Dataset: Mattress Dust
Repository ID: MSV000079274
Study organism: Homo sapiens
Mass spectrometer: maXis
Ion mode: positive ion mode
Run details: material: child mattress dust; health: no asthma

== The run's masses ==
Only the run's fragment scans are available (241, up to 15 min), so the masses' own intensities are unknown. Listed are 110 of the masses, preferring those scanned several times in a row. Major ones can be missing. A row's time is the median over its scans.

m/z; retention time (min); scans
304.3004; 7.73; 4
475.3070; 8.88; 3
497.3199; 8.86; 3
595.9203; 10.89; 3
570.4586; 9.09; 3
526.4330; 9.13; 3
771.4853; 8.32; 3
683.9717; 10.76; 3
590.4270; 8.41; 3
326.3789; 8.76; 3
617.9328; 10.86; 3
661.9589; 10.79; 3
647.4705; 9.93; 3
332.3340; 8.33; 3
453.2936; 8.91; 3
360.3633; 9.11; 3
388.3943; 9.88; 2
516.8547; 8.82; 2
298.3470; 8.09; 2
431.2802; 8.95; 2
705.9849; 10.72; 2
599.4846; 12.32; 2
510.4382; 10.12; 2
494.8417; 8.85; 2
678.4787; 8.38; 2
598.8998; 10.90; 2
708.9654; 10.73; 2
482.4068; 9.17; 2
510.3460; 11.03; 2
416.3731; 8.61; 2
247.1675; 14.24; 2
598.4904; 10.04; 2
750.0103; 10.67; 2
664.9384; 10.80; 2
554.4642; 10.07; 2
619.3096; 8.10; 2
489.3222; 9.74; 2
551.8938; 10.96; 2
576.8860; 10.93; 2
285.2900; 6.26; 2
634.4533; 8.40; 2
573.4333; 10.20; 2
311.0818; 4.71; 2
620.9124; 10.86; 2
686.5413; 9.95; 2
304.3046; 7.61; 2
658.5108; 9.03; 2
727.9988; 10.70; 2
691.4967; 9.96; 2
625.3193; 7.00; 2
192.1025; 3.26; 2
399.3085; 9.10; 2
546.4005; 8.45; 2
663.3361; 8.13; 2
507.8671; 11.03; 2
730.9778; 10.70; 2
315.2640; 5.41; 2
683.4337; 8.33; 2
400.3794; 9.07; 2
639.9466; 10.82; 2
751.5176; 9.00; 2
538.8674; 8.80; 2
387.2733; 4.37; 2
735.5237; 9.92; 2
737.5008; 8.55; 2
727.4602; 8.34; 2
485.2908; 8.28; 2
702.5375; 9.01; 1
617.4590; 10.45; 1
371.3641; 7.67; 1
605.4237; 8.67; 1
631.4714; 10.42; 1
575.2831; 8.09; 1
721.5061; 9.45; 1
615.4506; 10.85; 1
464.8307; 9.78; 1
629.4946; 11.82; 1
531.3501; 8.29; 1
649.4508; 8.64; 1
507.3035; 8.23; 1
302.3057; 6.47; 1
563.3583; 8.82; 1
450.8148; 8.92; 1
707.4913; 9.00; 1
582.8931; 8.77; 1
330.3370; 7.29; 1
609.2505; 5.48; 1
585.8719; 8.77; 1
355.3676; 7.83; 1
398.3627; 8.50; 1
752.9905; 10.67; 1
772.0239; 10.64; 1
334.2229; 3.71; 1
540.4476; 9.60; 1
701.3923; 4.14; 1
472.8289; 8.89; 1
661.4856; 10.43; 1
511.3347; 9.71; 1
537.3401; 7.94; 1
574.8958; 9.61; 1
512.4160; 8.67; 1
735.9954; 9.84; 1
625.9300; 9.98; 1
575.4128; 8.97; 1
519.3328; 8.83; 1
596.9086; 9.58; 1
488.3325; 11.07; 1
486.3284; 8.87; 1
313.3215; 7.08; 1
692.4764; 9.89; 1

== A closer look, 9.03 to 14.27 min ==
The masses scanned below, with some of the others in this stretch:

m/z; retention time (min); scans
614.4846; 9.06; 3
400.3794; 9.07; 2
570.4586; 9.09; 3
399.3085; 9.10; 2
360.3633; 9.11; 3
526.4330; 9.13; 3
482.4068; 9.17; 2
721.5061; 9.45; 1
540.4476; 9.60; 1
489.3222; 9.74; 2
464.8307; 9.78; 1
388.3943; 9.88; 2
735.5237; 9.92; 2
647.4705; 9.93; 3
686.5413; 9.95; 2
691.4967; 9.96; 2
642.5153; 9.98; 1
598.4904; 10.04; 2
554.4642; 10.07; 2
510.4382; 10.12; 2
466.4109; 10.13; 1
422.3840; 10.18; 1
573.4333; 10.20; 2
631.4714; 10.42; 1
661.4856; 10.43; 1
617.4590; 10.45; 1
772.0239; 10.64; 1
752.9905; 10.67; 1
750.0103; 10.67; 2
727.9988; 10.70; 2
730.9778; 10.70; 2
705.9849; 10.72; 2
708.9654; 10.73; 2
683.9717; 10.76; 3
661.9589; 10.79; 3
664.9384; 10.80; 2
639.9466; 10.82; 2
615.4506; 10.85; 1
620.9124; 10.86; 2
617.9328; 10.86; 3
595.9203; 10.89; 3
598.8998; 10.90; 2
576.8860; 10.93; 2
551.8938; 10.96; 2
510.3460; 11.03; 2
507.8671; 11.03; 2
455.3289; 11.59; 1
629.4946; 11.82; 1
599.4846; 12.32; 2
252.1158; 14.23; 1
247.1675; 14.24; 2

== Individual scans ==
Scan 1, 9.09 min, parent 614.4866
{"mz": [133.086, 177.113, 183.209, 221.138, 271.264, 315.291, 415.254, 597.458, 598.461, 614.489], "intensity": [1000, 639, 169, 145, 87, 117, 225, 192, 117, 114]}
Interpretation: Tentatively CCCCCCCCCCCCCOCCOCCOCCOCCOCCOCCOCCOCCOCCO or a related isomer (C31H64O10, [M+NH4]+). Likely class: Organooxygen compounds.
Structure candidates for C31H64O10 [M+NH4]+, most likely first: CCCCCCCCCCCCCOCCOCCOCCOCCOCCOCCOCCOCCOCCO (37%); CC(C)CCCCCCCCCCOCCOCCOCCOCCOCCOCCOCCOCCOCCO (6%); CCCCCCCCCCC(C)COCCOCCOCCOCCOCCOCCOCCOCCOCCO (4%); other (53%)

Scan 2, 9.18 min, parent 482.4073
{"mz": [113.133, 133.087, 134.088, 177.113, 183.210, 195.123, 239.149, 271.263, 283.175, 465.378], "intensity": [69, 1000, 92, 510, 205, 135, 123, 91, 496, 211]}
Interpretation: Likely formula C25H52O7 ([M+NH4]+, ion C25H56NO7+).
Structure candidates for C25H52O7 [M+NH4]+, most likely first: CCCCCCCCCCCCCOCCOCCOCCOCCOCCOCCO (24%); CCCCCCCCCCCC(C)OCCOCCOCCOCCOCCOCCO (in silico) (8%); other (68%)

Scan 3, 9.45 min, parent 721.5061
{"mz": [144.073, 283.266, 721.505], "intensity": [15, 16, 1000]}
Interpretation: Likely formula C36H74O12 ([M+Na]+, ion C36H74NaO12+). Likely class: Organooxygen compounds. Another ion of the same compound would help confirm this.

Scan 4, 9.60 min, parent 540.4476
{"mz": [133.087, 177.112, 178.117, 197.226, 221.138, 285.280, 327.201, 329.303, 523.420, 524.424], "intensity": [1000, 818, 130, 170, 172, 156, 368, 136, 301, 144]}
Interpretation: Likely formula C28H58O8 ([M+NH4]+, ion C28H62NO8+). Likely class: Organooxygen compounds. This scan alone may not settle the call.
Structure candidates for C28H58O8 [M+NH4]+, most likely first: CCCCCCCCCCCCCCOCCOCCOCCOCCOCCOCCOCCO (36%); other (64%)

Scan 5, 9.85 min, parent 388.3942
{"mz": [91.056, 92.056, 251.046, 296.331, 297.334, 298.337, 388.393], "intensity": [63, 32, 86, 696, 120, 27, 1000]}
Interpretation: [M]+ of C27H50N: N-Benzyldimethylstearyl ammonium, CCCCCCCCCCCCCCCCCC[N+](C)(C)Cc1ccccc1, or an isomer much like it. Likely class: Benzene and substituted derivatives.

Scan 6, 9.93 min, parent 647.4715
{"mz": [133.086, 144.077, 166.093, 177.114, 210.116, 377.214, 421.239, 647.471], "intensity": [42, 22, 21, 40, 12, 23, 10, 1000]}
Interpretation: Likely formula C33H68O10 ([M+Na]+, ion C33H68NaO10+).
Structure candidates for C33H68O10 [M+Na]+, most likely first: CCCCCCCCCCCCCCCOCCOCCOCCOCCOCCOCCOCCOCCOCCO (39%); CCCCCCCCCCCCCOCCOCCOCCOCCOCCOCCOCCOCCOCCOCC (12%); CCCCCCCCCCCCOCC(C)OCC(C)OCC(C)OCCOCCOCCOCCOCCOCCO (5%); other (44%)

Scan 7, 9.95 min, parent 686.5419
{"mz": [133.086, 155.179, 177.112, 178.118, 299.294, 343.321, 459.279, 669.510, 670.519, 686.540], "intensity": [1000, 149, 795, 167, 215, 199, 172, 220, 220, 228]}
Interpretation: Likely formula C35H72O11 ([M+NH4]+, ion C35H76NO11+). This scan alone may not settle the call.
Structure candidates for C35H72O11 [M+NH4]+, most likely first: CCCCCCCCCCCCCCCOCCOCCOCCOCCOCCOCCOCCOCCOCCOCCO (33%); other (67%)

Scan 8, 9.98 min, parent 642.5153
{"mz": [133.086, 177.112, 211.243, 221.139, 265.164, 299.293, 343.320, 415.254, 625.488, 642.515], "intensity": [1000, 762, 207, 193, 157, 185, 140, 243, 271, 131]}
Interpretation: Appears at about the same time as scan 6, and the two masses fit one molecule, C33H68O10, as [M+Na]+ there and [M+NH4]+ here. So this ion is probably C33H72NO10+.
Structure candidates for C33H68O10 [M+NH4]+, most likely first: CCCCCCCCCCCCCCCOCCOCCOCCOCCOCCOCCOCCOCCOCCO (45%); other (55%)

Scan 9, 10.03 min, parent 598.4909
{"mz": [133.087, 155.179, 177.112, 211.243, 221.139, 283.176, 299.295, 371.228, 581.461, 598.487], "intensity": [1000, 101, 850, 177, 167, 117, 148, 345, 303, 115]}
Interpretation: Tentatively CCCCCCCCCCCCCCCOCCOCCOCCOCCOCCOCCOCCOCCO or a related isomer (C31H64O9, [M+NH4]+). Likely class: Organooxygen compounds.
Structure candidates for C31H64O9 [M+NH4]+, most likely first: CCCCCCCCCCCCCCCOCCOCCOCCOCCOCCOCCOCCOCCO (41%); other (59%)

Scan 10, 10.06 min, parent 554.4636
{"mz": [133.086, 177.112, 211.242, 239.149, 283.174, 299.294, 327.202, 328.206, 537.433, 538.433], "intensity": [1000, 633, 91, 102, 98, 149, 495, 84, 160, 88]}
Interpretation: Tentatively CCCCCCCCCCCCCCCOCCOCCOCCOCCOCCOCCOCCO or a related isomer (C29H60O8, [M+NH4]+). Likely class: Organooxygen compounds.

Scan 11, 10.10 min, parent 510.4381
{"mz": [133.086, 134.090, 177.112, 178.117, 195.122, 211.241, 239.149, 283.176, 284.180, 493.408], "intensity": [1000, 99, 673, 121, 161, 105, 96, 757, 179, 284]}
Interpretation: Likely formula C27H56O7 ([M+NH4]+, ion C27H60NO7+). Likely class: Organooxygen compounds.
Structure candidates for C27H56O7 [M+NH4]+, most likely first: CCCCCCCCCCCCCCCOCCOCCOCCOCCOCCOCCO (45%); other (55%)

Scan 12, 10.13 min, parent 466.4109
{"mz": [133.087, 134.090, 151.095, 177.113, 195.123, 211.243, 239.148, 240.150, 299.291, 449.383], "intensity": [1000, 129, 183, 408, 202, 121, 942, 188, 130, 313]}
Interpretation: Tentatively CCCCCCCCCCCCCCCOCCOCCOCCOCCOCCO or a related isomer (C25H52O6, [M+NH4]+). Likely class: Organooxygen compounds.

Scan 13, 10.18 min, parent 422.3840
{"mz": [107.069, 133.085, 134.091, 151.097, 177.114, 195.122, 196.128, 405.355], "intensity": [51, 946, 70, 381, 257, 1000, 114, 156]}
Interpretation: Likely 2-[2-[2-(2-pentadecoxyethoxy)ethoxy]ethoxy]ethanol, CCCCCCCCCCCCCCCOCCOCCOCCOCCO or a close isomer (C23H48O5, [M+NH4]+). Likely class: Organooxygen compounds.

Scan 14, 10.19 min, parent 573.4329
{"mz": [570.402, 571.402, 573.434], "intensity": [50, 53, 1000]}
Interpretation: Ion formula C30H62NaO8+; adduct and structure open. Another ion of the same compound would help confirm this.

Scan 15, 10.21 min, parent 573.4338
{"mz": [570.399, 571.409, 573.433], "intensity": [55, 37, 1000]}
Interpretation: Ion formula C30H62NaO8+; adduct and structure open. Another ion of the same compound would help confirm this.

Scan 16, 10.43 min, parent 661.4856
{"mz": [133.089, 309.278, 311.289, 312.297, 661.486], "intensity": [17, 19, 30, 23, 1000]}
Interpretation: Ion formula C34H70NaO10+; adduct and structure open. Another ion of the same compound would help confirm this.

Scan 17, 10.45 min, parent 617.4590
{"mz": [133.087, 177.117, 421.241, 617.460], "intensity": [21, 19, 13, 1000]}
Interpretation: Likely formula C32H66O9 ([M+Na]+, ion C32H66NaO9+). Another ion of the same compound would help confirm this.

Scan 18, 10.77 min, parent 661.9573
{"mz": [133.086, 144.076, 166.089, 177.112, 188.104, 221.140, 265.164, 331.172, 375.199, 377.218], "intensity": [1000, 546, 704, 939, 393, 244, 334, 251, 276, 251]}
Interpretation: No confident match or formula.

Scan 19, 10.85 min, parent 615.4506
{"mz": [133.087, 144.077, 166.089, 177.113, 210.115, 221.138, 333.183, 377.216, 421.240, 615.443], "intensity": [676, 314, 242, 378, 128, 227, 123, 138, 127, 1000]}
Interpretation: Likely formula C32H64O9 ([M+Na]+, ion C32H64NaO9+). Likely class: Fatty Acyls. Another ion of the same compound would help confirm this.

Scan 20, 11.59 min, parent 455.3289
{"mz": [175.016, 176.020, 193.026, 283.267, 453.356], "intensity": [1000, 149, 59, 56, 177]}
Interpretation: Ion formula probably C26H48O4P+.
Structure candidates for C26H47O4P [M+H]+, most likely first: bis(8-methylnonyl) phenyl phosphate, CC(C)CCCCCCCOP(=O)(OCCCCCCCC(C)C)Oc1ccccc1 (42%); other (58%)

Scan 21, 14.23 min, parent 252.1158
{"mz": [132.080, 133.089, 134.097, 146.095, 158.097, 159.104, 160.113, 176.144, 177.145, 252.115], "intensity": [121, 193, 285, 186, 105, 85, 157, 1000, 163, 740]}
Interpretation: Ranked ion formulas (unconfirmed): C12H18N3OS+ 0.28.

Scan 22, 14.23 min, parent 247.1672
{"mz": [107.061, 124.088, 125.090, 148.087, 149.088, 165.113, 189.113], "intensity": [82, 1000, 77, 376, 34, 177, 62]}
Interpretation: Ion formula probably C12H19N6+.

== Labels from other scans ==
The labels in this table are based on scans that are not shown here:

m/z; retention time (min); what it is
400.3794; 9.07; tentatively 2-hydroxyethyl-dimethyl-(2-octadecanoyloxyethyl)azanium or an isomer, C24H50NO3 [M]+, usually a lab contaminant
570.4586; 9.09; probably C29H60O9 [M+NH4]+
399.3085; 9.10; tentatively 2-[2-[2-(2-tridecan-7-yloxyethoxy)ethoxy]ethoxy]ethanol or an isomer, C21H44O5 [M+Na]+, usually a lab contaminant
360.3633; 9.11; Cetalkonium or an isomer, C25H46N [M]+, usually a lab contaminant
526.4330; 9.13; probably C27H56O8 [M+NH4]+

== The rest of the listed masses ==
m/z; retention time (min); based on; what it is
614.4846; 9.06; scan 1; tentatively CCCCCCCCCCCCCOCCOCCOCCOCCOCCOCCOCCOCCOCCO or an isomer, C31H64O10 [M+NH4]+, usually a lab contaminant
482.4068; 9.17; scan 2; probably C25H52O7 [M+NH4]+
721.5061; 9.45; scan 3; probably C36H74O12 [M+Na]+
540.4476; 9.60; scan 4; probably C28H58O8 [M+NH4]+
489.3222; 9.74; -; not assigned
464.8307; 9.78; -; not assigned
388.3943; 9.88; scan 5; N-Benzyldimethylstearyl ammonium or an isomer, C27H50N [M]+, usually a lab contaminant
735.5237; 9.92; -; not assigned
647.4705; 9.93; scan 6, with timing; probably [M+Na]+ of the molecule that gives 642.5153 (C33H68O10), in a PEG-type series, so probably a contaminant
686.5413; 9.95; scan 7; probably C35H72O11 [M+NH4]+, in a PEG-type series, so probably a contaminant
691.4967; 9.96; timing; probably [M+Na]+ of the molecule that gives 686.5413 (C35H72O11), in a PEG-type series, so probably a contaminant
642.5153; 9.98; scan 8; probably C33H68O10 [M+NH4]+, in a PEG-type series, so probably a contaminant
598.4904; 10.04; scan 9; tentatively CCCCCCCCCCCCCCCOCCOCCOCCOCCOCCOCCOCCOCCO or an isomer, C31H64O9 [M+NH4]+, usually a lab contaminant
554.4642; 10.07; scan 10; tentatively CCCCCCCCCCCCCCCOCCOCCOCCOCCOCCOCCOCCO or an isomer, C29H60O8 [M+NH4]+, usually a lab contaminant
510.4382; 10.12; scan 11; probably C27H56O7 [M+NH4]+, in a PEG-type series, so probably a contaminant
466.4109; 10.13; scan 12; tentatively CCCCCCCCCCCCCCCOCCOCCOCCOCCOCCO or an isomer, C25H52O6 [M+NH4]+, usually a lab contaminant
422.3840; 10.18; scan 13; likely 2-[2-[2-(2-pentadecoxyethoxy)ethoxy]ethoxy]ethanol or an isomer, C23H48O5 [M+NH4]+, usually a lab contaminant
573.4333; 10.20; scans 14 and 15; probably C30H62NaO8+
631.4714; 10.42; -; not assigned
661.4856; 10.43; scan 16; probably C34H70NaO10+
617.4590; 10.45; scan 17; probably C32H66O9 [M+Na]+
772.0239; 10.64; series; probably a PEG-type polymer or detergent, one of a series with steps of C2H4O
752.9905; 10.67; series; probably a PEG-type polymer or detergent, one of a series with steps of C2H4O
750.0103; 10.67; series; probably a PEG-type polymer or detergent, one of a series with steps of C2H4O
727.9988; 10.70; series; probably a PEG-type polymer or detergent, one of a series with steps of C2H4O
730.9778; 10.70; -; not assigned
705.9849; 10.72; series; probably a PEG-type polymer or detergent, one of a series with steps of C2H4O
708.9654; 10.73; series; probably a PEG-type polymer or detergent, one of a series with steps of C2H4O
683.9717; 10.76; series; probably a PEG-type polymer or detergent, one of a series with steps of C2H4O
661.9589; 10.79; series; probably a PEG-type polymer or detergent, one of a series with steps of C2H4O
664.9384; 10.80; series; probably a PEG-type polymer or detergent, one of a series with steps of C2H4O
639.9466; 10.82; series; probably a PEG-type polymer or detergent, one of a series with steps of C2H4O
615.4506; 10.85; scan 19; probably C32H64O9 [M+Na]+
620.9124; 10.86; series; probably a PEG-type polymer or detergent, one of a series with steps of C2H4O
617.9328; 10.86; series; probably a PEG-type polymer or detergent, one of a series with steps of C2H4O
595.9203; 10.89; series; probably a PEG-type polymer or detergent, one of a series with steps of C2H4O
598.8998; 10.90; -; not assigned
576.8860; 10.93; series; probably a PEG-type polymer or detergent, one of a series with steps of C2H4O
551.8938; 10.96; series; probably a PEG-type polymer or detergent, one of a series with steps of C2H4O
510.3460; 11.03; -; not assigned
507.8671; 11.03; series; probably a PEG-type polymer or detergent, one of a series with steps of C2H4O
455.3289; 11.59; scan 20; tentatively C26H48O4P+
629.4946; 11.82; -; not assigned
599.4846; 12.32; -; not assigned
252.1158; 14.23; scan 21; not assigned
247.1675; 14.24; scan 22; tentatively C12H19N6+

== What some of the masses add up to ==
- At 9.95 min, 2 masses probably come from one molecule, C35H72O11, in a PEG-type series, so probably a contaminant: 686.5413 [M+NH4]+ and 691.4967 [M+Na]+.
- At 9.98 min, 2 masses probably come from one molecule, C33H68O10, in a PEG-type series, so probably a contaminant: 642.5153 [M+NH4]+ and 647.4705 [M+Na]+.